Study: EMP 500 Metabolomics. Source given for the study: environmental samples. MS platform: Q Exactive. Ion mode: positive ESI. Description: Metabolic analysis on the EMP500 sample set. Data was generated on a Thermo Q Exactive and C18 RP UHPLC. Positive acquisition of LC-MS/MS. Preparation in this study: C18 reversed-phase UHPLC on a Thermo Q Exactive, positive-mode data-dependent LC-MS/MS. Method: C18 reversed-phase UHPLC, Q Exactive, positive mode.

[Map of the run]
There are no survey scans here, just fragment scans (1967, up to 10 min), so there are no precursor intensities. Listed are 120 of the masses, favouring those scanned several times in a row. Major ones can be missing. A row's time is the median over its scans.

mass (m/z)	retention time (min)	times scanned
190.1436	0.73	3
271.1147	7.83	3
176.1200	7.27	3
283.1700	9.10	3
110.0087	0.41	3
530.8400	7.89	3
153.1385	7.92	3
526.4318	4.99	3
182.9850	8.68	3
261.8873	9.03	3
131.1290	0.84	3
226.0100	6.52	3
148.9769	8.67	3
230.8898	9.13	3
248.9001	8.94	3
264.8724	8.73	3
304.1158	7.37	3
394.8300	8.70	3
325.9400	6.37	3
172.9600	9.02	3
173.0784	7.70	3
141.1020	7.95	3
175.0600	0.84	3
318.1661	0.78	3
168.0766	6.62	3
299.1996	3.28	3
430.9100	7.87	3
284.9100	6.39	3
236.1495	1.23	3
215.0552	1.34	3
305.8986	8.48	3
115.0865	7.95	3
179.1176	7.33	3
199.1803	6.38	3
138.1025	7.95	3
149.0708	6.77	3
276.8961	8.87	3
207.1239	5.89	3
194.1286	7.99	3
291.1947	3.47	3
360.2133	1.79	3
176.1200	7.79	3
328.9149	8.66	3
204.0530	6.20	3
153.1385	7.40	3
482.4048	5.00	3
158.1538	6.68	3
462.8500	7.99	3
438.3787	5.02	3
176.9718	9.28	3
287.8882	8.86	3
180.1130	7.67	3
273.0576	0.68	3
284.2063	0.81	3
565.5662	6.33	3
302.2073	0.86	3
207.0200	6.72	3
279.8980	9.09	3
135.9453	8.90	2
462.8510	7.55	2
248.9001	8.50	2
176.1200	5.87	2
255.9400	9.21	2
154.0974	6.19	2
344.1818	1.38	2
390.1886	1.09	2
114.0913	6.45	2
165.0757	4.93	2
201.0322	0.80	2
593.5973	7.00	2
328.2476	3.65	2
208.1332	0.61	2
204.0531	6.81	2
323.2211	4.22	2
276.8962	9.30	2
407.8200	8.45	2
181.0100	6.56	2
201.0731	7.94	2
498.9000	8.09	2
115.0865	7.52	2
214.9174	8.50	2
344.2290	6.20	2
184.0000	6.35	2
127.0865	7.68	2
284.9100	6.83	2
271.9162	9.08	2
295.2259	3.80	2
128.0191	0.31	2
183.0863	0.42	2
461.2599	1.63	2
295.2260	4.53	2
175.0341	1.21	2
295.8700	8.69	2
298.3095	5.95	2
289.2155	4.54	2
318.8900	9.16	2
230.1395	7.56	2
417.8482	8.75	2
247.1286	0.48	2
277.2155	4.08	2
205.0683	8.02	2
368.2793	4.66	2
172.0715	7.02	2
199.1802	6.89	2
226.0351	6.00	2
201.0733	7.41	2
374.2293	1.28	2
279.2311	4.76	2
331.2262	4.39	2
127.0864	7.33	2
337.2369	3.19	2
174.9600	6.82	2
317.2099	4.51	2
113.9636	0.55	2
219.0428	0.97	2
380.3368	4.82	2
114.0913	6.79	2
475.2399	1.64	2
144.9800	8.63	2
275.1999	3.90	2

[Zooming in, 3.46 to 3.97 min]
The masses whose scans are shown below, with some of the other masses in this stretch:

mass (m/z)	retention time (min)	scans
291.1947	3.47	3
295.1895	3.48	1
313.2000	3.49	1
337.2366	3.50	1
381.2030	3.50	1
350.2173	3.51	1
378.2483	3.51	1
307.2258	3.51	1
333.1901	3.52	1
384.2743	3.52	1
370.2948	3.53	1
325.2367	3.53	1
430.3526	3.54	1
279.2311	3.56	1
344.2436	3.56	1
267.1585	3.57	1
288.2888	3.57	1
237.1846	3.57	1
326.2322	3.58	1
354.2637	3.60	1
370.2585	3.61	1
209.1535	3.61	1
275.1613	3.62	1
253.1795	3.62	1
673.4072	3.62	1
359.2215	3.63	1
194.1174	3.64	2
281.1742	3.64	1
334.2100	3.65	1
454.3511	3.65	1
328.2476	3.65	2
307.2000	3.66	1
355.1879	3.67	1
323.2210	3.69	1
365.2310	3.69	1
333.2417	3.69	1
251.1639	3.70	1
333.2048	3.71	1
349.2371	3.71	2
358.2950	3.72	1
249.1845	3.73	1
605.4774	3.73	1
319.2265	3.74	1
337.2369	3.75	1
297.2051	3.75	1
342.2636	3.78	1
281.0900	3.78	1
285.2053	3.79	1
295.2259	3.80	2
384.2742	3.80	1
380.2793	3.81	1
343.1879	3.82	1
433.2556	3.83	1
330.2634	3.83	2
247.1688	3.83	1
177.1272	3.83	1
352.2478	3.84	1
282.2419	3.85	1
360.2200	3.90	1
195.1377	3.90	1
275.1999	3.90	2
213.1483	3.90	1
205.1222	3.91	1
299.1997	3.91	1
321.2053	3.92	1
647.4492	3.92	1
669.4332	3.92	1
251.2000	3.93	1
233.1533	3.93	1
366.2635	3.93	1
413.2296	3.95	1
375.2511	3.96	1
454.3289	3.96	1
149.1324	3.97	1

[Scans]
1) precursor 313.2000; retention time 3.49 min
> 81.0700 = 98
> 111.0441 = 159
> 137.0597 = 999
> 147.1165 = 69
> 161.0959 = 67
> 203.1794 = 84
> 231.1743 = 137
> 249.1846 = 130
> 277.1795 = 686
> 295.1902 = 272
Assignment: Likely formula C17H28O5 ([M+H]+, ion C17H29O5+). (p = 0.95).
Peaks: 81.0700 = C6H9+; 111.0441 = C6H7O2+; 137.0597 = C8H9O2+; 147.1165 = C11H15+; 161.0959 = C11H13O+; 203.1794 = C15H23+; 231.1743 = C16H23O+; 249.1846 = C16H25O2+ (loss of CH2O2 + H2O); 277.1795 = C17H25O3+ (loss of 2 H2O); 295.1902 = C17H27O4+ (loss of H2O)
Structure candidates for C17H28O5 [M+H]+, most likely first: 11-(2-hydroxy-3,4-dimethyl-5-oxofuran-2-yl)undecanoic acid, CC1=C(C)C(O)(CCCCCCCCCCC(=O)O)OC1=O: 0.46; other: 0.54

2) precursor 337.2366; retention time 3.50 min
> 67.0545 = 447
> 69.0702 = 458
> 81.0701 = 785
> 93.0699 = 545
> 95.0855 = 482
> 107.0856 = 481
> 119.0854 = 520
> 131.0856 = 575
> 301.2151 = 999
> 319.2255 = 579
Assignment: Ion formula C20H33O4+; adduct and structure open. (p = 1.00).
Peaks: 67.0545 = C5H7+; 69.0702 = C5H9+; 81.0701 = C6H9+; 93.0699 = C7H9+; 95.0855 = C7H11+; 107.0856 = C8H11+; 119.0854 = C9H11+; 131.0856 = C10H11+; 301.2151 = C20H29O2+ (loss of 2 H2O); 319.2255 = C20H31O3+ (loss of H2O)

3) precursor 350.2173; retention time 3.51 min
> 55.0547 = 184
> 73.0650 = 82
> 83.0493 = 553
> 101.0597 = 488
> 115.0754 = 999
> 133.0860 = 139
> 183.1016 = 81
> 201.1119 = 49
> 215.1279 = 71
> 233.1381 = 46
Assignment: Likely formula C16H28O7 ([M+NH4]+, ion C16H32NO7+). (p = 0.99).
Peaks: 55.0547 = C4H7+; 73.0650 = C4H9O+; 83.0493 = C5H7O+; 101.0597 = C5H9O2+; 115.0754 = C6H11O2+; 133.0860 = C6H13O3+; 183.1016 = C10H15O3+; 201.1119 = C10H17O4+; 215.1279 = C11H19O4+; 233.1381 = C11H21O5+

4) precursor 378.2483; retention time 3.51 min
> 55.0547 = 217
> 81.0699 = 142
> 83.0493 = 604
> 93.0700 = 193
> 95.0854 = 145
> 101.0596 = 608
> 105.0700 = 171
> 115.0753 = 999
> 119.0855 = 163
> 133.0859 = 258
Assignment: Likely formula C18H32O7 ([M+NH4]+, ion C18H36NO7+). (p = 0.94).
Peaks: 55.0547 = C4H7+; 81.0699 = C6H9+; 83.0493 = C5H7O+; 93.0700 = C7H9+; 95.0854 = C7H11+; 101.0596 = C5H9O2+; 105.0700 = C8H9+; 115.0753 = C6H11O2+; 119.0855 = C9H11+; 133.0859 = C6H13O3+

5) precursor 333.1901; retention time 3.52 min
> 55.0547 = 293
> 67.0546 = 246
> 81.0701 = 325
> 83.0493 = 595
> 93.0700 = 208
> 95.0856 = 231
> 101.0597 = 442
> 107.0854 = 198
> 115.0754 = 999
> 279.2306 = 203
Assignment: Best ion formula, uncertain: C16H29O7+. (p = 0.57).
Peaks: 55.0547 = C4H7+; 67.0546 = C5H7+; 81.0701 = C6H9+; 83.0493 = C5H7O+; 93.0700 = C7H9+; 95.0856 = C7H11+; 101.0597 = C5H9O2+; 107.0854 = C8H11+; 115.0754 = C6H11O2+

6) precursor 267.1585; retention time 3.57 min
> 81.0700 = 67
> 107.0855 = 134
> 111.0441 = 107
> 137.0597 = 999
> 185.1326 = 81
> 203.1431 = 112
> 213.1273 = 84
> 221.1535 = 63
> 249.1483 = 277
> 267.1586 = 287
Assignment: Ion formula C15H23O4+; adduct and structure open. (p = 1.00).
Peaks: 81.0700 = C6H9+; 107.0855 = C8H11+; 111.0441 = C6H7O2+; 137.0597 = C8H9O2+; 185.1326 = C14H17+; 203.1431 = C14H19O+ (loss of CH2O2 + H2O); 213.1273 = C15H17O+ (loss of 3 H2O); 221.1535 = C14H21O2+ (loss of CH2O2); 249.1483 = C15H21O3+ (loss of H2O); 267.1586 = C15H23O4+ (precursor)

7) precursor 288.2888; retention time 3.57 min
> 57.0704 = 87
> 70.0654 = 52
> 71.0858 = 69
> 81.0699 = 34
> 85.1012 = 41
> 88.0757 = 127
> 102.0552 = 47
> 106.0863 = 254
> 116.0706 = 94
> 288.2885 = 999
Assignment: Ion formula C17H38NO2+; adduct and structure open. (p = 0.99).
Peaks: 57.0704 = C4H9+; 71.0858 = C5H11+; 81.0699 = C6H9+; 85.1012 = C6H13+; 288.2885 = C17H38NO2+ (precursor)

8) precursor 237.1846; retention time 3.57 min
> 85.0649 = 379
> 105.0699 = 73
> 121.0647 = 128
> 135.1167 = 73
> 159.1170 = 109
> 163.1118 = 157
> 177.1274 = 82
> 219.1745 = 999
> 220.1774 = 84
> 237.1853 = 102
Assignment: Ion formula C15H25O2+; adduct and structure open. (p = 1.00). Likely class: Prenol lipids.
Peaks: 85.0649 = C5H9O+; 105.0699 = C8H9+; 121.0647 = C8H9O+; 135.1167 = C10H15+; 159.1170 = C12H15+; 163.1118 = C11H15O+ (loss of C4H10O); 177.1274 = C12H17O+ (loss of C3H8O); 219.1745 = C15H23O+ (loss of H2O); 237.1853 = C15H25O2+ (precursor)

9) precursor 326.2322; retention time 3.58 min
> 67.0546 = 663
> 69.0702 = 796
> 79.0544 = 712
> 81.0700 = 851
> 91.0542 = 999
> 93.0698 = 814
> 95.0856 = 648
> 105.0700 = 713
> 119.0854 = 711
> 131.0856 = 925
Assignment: Likely formula C18H28O4 ([M+NH4]+, ion C18H32NO4+). (p = 0.97).
Peaks: 67.0546 = C5H7+; 69.0702 = C5H9+; 79.0544 = C6H7+; 81.0700 = C6H9+; 91.0542 = C7H7+; 93.0698 = C7H9+; 95.0856 = C7H11+; 105.0700 = C8H9+; 119.0854 = C9H11+; 131.0856 = C10H11+

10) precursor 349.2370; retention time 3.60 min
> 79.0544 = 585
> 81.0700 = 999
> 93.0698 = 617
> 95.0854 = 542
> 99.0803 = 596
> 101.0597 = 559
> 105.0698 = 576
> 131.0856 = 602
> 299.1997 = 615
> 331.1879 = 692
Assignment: Ion formula C21H33O4+; adduct and structure open. (p = 1.00).
Peaks: 79.0544 = C6H7+; 81.0700 = C6H9+; 93.0698 = C7H9+; 95.0854 = C7H11+; 99.0803 = C6H11O+; 101.0597 = C5H9O2+; 105.0698 = C8H9+; 131.0856 = C10H11+; 299.1997 = C20H27O2+

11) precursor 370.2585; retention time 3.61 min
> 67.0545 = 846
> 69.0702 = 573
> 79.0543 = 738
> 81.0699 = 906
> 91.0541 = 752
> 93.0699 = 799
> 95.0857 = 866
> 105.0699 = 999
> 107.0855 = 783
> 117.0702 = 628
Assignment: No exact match. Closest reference: 14-hydroxy-14-(hydroxymethyl)-5,9-dimethyltetracyclo[11.2.1.0,.0,]hexadecane-5-carboxylic acid, CC1(C(=O)O)CCCC2(C)C3CCC4CC3(CCC12)CC4(O)CO ([M+NH4]+ 354.2639), shifted by +15.9949 (+O). 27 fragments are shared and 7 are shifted. Likely C20H32O5, observed as [M+NH4]+. Suggests an extra oxygen (hydroxylated or oxidized form). The link is tentative.
Peaks: 67.0545 = C5H7+; 69.0702 = C5H9+; 79.0543 = C6H7+; 81.0699 = C6H9+; 91.0541 = C7H7+; 93.0699 = C7H9+; 95.0857 = C7H11+; 105.0699 = C8H9+; 107.0855 = C8H11+; 117.0702 = C9H9+

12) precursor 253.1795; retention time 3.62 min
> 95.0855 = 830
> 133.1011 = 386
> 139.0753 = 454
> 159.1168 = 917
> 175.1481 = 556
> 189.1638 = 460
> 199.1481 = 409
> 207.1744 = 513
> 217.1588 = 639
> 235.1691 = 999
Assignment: Ion formula C15H25O3+; adduct and structure open. (p = 1.00).
Peaks: 95.0855 = C7H11+; 133.1011 = C10H13+; 139.0753 = C8H11O2+; 159.1168 = C12H15+; 175.1481 = C13H19+ (loss of C2H6O3); 189.1638 = C14H21+ (loss of CH2O2 + H2O); 199.1481 = C15H19+ (loss of 3 H2O); 207.1744 = C14H23O+ (loss of CH2O2); 217.1588 = C15H21O+ (loss of 2 H2O); 235.1691 = C15H23O2+ (loss of H2O)

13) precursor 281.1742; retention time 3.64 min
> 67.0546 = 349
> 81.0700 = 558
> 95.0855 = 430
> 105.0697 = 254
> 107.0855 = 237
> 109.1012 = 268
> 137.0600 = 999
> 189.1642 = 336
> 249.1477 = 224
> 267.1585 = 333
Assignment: Ion formula C16H25O4+; adduct and structure open. (p = 0.99).
Peaks: 67.0546 = C5H7+; 81.0700 = C6H9+; 95.0855 = C7H11+; 105.0697 = C8H9+; 107.0855 = C8H11+; 109.1012 = C8H13+; 137.0600 = C8H9O2+; 189.1642 = C14H21+ (loss of C2H4O4); 249.1477 = C15H21O3+ (loss of CH4O); 267.1585 = C15H23O4+ (loss of CH2)

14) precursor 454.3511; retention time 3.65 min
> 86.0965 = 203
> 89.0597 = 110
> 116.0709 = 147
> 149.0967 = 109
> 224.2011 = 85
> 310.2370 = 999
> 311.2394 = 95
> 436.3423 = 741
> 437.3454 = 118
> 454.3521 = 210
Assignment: Best ion formula, uncertain: C26H48NO5+. (p = 0.82).
Peaks: 86.0965 = C5H12N+; 116.0709 = C5H10NO2+; 149.0967 = C10H13O+; 224.2011 = C14H26NO+; 310.2370 = C18H32NO3+; 436.3423 = C26H46NO4+ (loss of H2O); 454.3521 = C26H48NO5+ (precursor)

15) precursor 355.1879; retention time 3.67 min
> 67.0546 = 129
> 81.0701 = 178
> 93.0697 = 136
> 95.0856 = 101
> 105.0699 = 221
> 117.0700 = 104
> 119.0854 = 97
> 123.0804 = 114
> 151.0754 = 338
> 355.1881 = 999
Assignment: Likely formula C20H28O4 ([M+Na]+, ion C20H28NaO4+). (p = 0.97).
Peaks: 67.0546 = C5H7+; 81.0701 = C6H9+; 93.0697 = C7H9+; 95.0856 = C7H11+; 105.0699 = C8H9+; 117.0700 = C9H9+; 119.0854 = C9H11+; 123.0804 = C8H11O+; 151.0754 = C9H11O2+; 355.1881 = C20H28NaO4+ (precursor)

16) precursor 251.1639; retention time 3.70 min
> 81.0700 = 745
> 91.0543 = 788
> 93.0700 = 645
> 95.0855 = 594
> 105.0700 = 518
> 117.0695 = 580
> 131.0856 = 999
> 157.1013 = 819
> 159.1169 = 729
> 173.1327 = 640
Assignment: Ion formula C15H23O3+; adduct and structure open. (p = 1.00).
Peaks: 81.0700 = C6H9+; 91.0543 = C7H7+; 93.0700 = C7H9+; 95.0855 = C7H11+; 105.0700 = C8H9+; 117.0695 = C9H9+; 131.0856 = C10H11+; 157.1013 = C12H13+; 159.1169 = C12H15+ (loss of C3H8O3); 173.1327 = C13H17+ (loss of C2H6O3)

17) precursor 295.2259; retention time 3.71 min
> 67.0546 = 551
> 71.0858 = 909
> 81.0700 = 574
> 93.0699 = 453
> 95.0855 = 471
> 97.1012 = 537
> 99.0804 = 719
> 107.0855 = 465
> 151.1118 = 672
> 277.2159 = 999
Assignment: Ion formula C18H31O3+; adduct and structure open. (p = 1.00).
Peaks: 67.0546 = C5H7+; 71.0858 = C5H11+; 81.0700 = C6H9+; 93.0699 = C7H9+; 95.0855 = C7H11+; 97.1012 = C7H13+; 99.0804 = C6H11O+; 107.0855 = C8H11+; 151.1118 = C10H15O+; 277.2159 = C18H29O2+ (loss of H2O)

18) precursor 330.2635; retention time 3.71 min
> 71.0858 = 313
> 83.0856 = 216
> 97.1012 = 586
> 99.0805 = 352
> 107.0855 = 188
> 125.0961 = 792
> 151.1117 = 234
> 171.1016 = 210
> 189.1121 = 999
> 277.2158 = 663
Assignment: Ion formula C18H36NO4+; adduct and structure open. (p = 1.00). Likely class: Fatty Acyls.
Peaks: 71.0858 = C5H11+; 83.0856 = C6H11+; 97.1012 = C7H13+; 99.0805 = C6H11O+; 107.0855 = C8H11+; 125.0961 = C8H13O+; 151.1117 = C10H15O+; 171.1016 = C9H15O3+; 189.1121 = C9H17O4+; 277.2158 = C18H29O2+ (loss of 2 H2O + NH3)

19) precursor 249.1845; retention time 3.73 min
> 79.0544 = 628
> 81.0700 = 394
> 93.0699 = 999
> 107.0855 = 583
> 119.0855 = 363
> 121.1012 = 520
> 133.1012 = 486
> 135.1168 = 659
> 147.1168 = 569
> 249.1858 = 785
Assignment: Level 3: related to FA 20:4, with -C4H8 (-56.0626 Da). (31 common, 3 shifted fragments) Formula C16H24O2, [M+H]+. Most simply C4H8 fewer (shorter chain), position undetermined. The scaffold is a hypothesis.
Peaks: 79.0544 = C6H7+; 81.0700 = C6H9+; 93.0699 = C7H9+; 107.0855 = C8H11+; 119.0855 = C9H11+; 121.1012 = C9H13+; 133.1012 = C10H13+; 135.1168 = C10H15+; 147.1168 = C11H15+; 249.1858 = C16H25O2+ (precursor)

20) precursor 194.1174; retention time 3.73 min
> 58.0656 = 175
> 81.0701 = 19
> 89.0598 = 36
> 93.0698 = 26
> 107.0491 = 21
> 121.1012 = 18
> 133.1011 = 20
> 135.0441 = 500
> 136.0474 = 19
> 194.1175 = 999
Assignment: Ion formula C11H16NO2+; adduct and structure open. (p = 1.00).
Peaks: 58.0656 = C3H8N+; 93.0698 = C7H9+; 107.0491 = C7H7O+ (loss of C4H9NO); 133.1011 = C10H13+ (loss of CH3NO2); 135.0441 = C8H7O2+ (loss of C3H9N); 194.1175 = C11H16NO2+ (precursor)

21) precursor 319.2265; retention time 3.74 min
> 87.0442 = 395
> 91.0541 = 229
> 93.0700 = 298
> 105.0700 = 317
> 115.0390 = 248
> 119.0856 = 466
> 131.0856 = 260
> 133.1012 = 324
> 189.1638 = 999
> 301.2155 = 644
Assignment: Ion formula C20H31O3+; adduct and structure open. (p = 1.00).
Peaks: 87.0442 = C4H7O2+; 91.0541 = C7H7+; 93.0700 = C7H9+; 105.0700 = C8H9+; 115.0390 = C5H7O3+; 119.0856 = C9H11+; 131.0856 = C10H11+; 133.1012 = C10H13+; 189.1638 = C14H21+; 301.2155 = C20H29O2+ (loss of H2O)

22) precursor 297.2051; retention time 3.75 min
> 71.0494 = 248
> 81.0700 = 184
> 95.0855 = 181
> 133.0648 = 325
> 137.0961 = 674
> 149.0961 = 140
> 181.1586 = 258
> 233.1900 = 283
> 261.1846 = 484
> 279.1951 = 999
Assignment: Likely formula C17H28O4 ([M+H]+, ion C17H29O4+). (p = 0.81).
Peaks: 71.0494 = C4H7O+; 81.0700 = C6H9+; 95.0855 = C7H11+; 133.0648 = C9H9O+; 137.0961 = C9H13O+; 149.0961 = C10H13O+; 181.1586 = C12H21O+; 233.1900 = C16H25O+ (loss of CH2O2 + H2O); 261.1846 = C17H25O2+ (loss of 2 H2O); 279.1951 = C17H27O3+ (loss of H2O)

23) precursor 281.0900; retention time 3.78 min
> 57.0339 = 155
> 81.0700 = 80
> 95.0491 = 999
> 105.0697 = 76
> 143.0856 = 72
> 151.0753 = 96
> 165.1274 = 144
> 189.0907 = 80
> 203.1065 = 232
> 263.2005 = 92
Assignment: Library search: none. Formula: undetermined. Small ions: 143.0856 C11H11+, 105.0697 C8H9+, 81.0700 C6H9+, 57.0339 C3H5O+.

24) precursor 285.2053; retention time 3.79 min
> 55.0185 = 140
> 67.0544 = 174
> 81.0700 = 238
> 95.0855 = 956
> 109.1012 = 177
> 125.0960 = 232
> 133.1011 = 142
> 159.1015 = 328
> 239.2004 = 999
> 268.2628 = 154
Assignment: Ion formula C16H29O4+; adduct and structure open. (p = 1.00).
Peaks: 55.0185 = C3H3O+; 67.0544 = C5H7+; 81.0700 = C6H9+; 95.0855 = C7H11+; 109.1012 = C8H13+; 125.0960 = C8H13O+; 133.1011 = C10H13+; 159.1015 = C8H15O3+; 239.2004 = C15H27O2+ (loss of CH2O2)

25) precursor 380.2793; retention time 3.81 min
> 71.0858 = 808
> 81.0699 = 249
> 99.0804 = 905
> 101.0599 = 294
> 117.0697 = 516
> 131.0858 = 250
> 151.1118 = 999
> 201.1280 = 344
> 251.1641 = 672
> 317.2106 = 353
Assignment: Ion formula C22H38NO4+; adduct and structure open. (p = 0.96).
Peaks: 71.0858 = C5H11+; 81.0699 = C6H9+; 99.0804 = C6H11O+; 101.0599 = C5H9O2+; 117.0697 = C9H9+; 131.0858 = C10H11+; 151.1118 = C10H15O+; 201.1280 = C14H17O+; 251.1641 = C15H23O3+; 317.2106 = C20H29O3+

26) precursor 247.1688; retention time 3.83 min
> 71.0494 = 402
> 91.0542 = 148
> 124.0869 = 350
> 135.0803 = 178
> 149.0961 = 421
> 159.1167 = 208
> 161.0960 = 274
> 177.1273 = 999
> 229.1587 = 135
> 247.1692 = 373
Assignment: Ion formula C16H23O2+; adduct and structure open. (p = 1.00).
Peaks: 71.0494 = C4H7O+; 91.0542 = C7H7+; 135.0803 = C9H11O+; 149.0961 = C10H13O+ (loss of C6H10O); 159.1167 = C12H15+ (loss of C4H8O2); 161.0960 = C11H13O+ (loss of C5H10O); 177.1273 = C12H17O+ (loss of C4H6O); 229.1587 = C16H21O+ (loss of H2O); 247.1692 = C16H23O2+ (precursor)

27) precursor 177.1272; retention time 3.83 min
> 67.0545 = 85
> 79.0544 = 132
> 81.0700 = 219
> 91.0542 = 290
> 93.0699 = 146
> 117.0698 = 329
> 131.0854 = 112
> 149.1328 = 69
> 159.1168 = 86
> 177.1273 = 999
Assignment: Ion formula C12H17O+; adduct and structure open. (p = 1.00).
Peaks: 67.0545 = C5H7+; 79.0544 = C6H7+ (loss of C6H10O); 81.0700 = C6H9+ (loss of C6H8O); 91.0542 = C7H7+ (loss of C5H10O); 93.0699 = C7H9+ (loss of C5H8O); 117.0698 = C9H9+ (loss of C3H8O); 131.0854 = C10H11+ (loss of C2H6O); 149.1328 = C11H17+ (loss of CO); 159.1168 = C12H15+ (loss of H2O); 177.1273 = C12H17O+ (precursor)

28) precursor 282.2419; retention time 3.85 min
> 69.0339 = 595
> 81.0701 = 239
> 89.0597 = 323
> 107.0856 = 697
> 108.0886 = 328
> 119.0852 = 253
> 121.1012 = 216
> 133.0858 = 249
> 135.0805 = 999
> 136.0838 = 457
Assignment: Best ion formula, uncertain: C17H32NO2+. (p = 0.86).
Peaks: 69.0339 = C4H5O+; 81.0701 = C6H9+; 107.0856 = C8H11+; 119.0852 = C9H11+; 121.1012 = C9H13+; 135.0805 = C9H11O+

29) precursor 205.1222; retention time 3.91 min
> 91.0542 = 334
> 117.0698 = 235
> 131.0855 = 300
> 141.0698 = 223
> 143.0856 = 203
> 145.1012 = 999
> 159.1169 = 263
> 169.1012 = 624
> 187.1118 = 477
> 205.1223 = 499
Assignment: Ion formula C13H17O2+; adduct and structure open. Possibly formed in the source. (p = 0.99).
Peaks: 91.0542 = C7H7+; 117.0698 = C9H9+ (loss of C4H8O2); 131.0855 = C10H11+ (loss of C3H6O2); 141.0698 = C11H9+; 143.0856 = C11H11+ (loss of C2H6O2); 145.1012 = C11H13+ (loss of C2H4O2); 159.1169 = C12H15+ (loss of CH2O2); 169.1012 = C13H13+ (loss of 2 H2O); 187.1118 = C13H15O+ (loss of H2O); 205.1223 = C13H17O2+ (precursor)

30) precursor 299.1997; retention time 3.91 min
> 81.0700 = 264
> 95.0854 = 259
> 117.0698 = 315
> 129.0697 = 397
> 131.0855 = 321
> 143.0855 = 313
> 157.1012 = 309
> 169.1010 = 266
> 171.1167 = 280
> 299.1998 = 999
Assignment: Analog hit: FA 20:5;O | [M+H-H2O]+ | delta -2.0157 | -H2. (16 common, 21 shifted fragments) Ion formula C20H27O2+. The link is tentative.
Peaks: 81.0700 = C6H9+; 95.0854 = C7H11+; 117.0698 = C9H9+; 129.0697 = C10H9+; 131.0855 = C10H11+; 143.0855 = C11H11+; 157.1012 = C12H13+; 169.1010 = C13H13+; 171.1167 = C13H15+; 299.1998 = C20H27O2+ (precursor)

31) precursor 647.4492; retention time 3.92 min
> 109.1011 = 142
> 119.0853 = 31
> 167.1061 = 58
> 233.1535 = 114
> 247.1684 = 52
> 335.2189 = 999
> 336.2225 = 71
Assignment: Best ion formula, uncertain: C36H64NaO8+. This ion alone may not settle the call. (p = 0.72).
Peaks: 109.1011 = C8H13+; 167.1061 = C10H15O2+; 233.1535 = C15H21O2+; 247.1684 = C16H23O2+; 335.2189 = C18H32NaO4+

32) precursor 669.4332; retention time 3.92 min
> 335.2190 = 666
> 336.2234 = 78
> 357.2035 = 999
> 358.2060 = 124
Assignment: Best ion formula, uncertain: C40H61O8+. This ion alone may not settle the call.

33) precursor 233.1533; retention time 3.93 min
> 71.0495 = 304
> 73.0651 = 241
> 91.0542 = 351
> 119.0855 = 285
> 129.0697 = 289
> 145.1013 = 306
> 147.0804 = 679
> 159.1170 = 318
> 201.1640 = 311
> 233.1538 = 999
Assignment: Ion formula C15H21O2+; adduct and structure open. (p = 0.99).
Peaks: 71.0495 = C4H7O+; 73.0651 = C4H9O+; 91.0542 = C7H7+; 119.0855 = C9H11+; 129.0697 = C10H9+; 145.1013 = C11H13+ (loss of C4H8O2); 147.0804 = C10H11O+ (loss of C5H10O); 159.1170 = C12H15+ (loss of C3H6O2); 233.1538 = C15H21O2+ (precursor)

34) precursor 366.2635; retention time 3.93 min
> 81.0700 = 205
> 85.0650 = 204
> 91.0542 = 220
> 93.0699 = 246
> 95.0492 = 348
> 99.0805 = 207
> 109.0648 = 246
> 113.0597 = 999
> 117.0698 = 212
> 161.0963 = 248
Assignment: Likely formula C21H32O4 ([M+NH4]+, ion C21H36NO4+). (p = 0.92).
Peaks: 81.0700 = C6H9+; 85.0650 = C5H9O+; 91.0542 = C7H7+; 93.0699 = C7H9+; 95.0492 = C6H7O+; 99.0805 = C6H11O+; 109.0648 = C7H9O+; 113.0597 = C6H9O2+; 117.0698 = C9H9+; 161.0963 = C11H13O+

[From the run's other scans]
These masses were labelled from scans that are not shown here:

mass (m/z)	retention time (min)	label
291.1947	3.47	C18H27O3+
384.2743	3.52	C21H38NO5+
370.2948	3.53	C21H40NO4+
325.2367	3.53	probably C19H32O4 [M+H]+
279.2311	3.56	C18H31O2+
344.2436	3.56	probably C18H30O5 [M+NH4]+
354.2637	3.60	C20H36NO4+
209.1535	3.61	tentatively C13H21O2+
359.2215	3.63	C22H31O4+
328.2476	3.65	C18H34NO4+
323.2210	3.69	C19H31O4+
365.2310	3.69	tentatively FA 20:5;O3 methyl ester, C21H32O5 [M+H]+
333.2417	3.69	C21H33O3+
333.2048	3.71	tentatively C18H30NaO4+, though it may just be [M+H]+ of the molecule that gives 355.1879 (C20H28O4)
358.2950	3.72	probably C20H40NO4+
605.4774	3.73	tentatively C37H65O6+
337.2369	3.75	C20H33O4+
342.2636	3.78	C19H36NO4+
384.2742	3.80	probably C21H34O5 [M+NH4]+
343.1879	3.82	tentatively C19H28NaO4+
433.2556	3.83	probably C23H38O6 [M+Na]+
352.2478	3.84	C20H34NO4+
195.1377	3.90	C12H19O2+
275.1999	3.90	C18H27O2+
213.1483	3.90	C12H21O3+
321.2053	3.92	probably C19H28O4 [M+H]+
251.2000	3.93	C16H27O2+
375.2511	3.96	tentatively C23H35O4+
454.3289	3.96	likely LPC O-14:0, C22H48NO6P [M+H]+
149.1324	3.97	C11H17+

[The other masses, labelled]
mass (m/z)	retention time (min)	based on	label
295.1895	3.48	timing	probably [M+H-H2O]+ of the molecule that gives 313.2000 (C17H28O5)
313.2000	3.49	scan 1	probably C17H28O5 [M+H]+
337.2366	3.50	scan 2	C20H33O4+
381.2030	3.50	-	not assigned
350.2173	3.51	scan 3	probably C16H28O7 [M+NH4]+
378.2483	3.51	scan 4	probably C18H32O7 [M+NH4]+
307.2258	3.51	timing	probably [M+H-H2O]+ of the molecule that gives 325.2367 (C19H32O4)
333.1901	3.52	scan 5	tentatively C16H29O7+
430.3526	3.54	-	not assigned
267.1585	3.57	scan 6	C15H23O4+
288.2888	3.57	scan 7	C17H38NO2+
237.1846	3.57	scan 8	C15H25O2+
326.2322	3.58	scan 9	probably C18H28O4 [M+NH4]+
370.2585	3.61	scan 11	probably C20H32O5 [M+NH4]+
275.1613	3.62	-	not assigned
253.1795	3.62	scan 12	C15H25O3+
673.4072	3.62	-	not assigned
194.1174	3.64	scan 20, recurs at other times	C11H16NO2+ (perhaps background, or a peak's tail)
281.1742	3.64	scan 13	C16H25O4+
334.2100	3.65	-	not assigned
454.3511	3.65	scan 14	tentatively C26H48NO5+
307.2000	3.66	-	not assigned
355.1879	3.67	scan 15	probably C20H28O4 [M+Na]+
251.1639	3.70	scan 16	C15H23O3+
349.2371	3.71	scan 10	C21H33O4+
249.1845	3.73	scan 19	probably C16H24O2 [M+H]+
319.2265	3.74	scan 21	C20H31O3+
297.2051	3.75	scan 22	probably C17H28O4 [M+H]+
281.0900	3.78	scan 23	not assigned
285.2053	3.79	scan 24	C16H29O4+
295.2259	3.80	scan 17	C18H31O3+
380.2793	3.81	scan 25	C22H38NO4+
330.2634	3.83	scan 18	C18H36NO4+
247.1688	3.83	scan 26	C16H23O2+
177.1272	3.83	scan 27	C12H17O+
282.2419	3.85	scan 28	tentatively C17H32NO2+
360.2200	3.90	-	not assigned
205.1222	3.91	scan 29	C13H17O2+
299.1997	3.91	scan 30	C20H27O2+
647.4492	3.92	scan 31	tentatively C36H64NaO8+
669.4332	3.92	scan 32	tentatively C40H61O8+
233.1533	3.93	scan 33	C15H21O2+
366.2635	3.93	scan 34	probably C21H32O4 [M+NH4]+
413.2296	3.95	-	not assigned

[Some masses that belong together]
- At 3.49 min, 2 masses probably come from one molecule, C17H28O5: 313.2000 [M+H]+ and 295.1895 [M+H-H2O]+.
- At 3.53 min, 2 masses probably come from one molecule, C19H32O4: 325.2367 [M+H]+ and 307.2258 [M+H-H2O]+.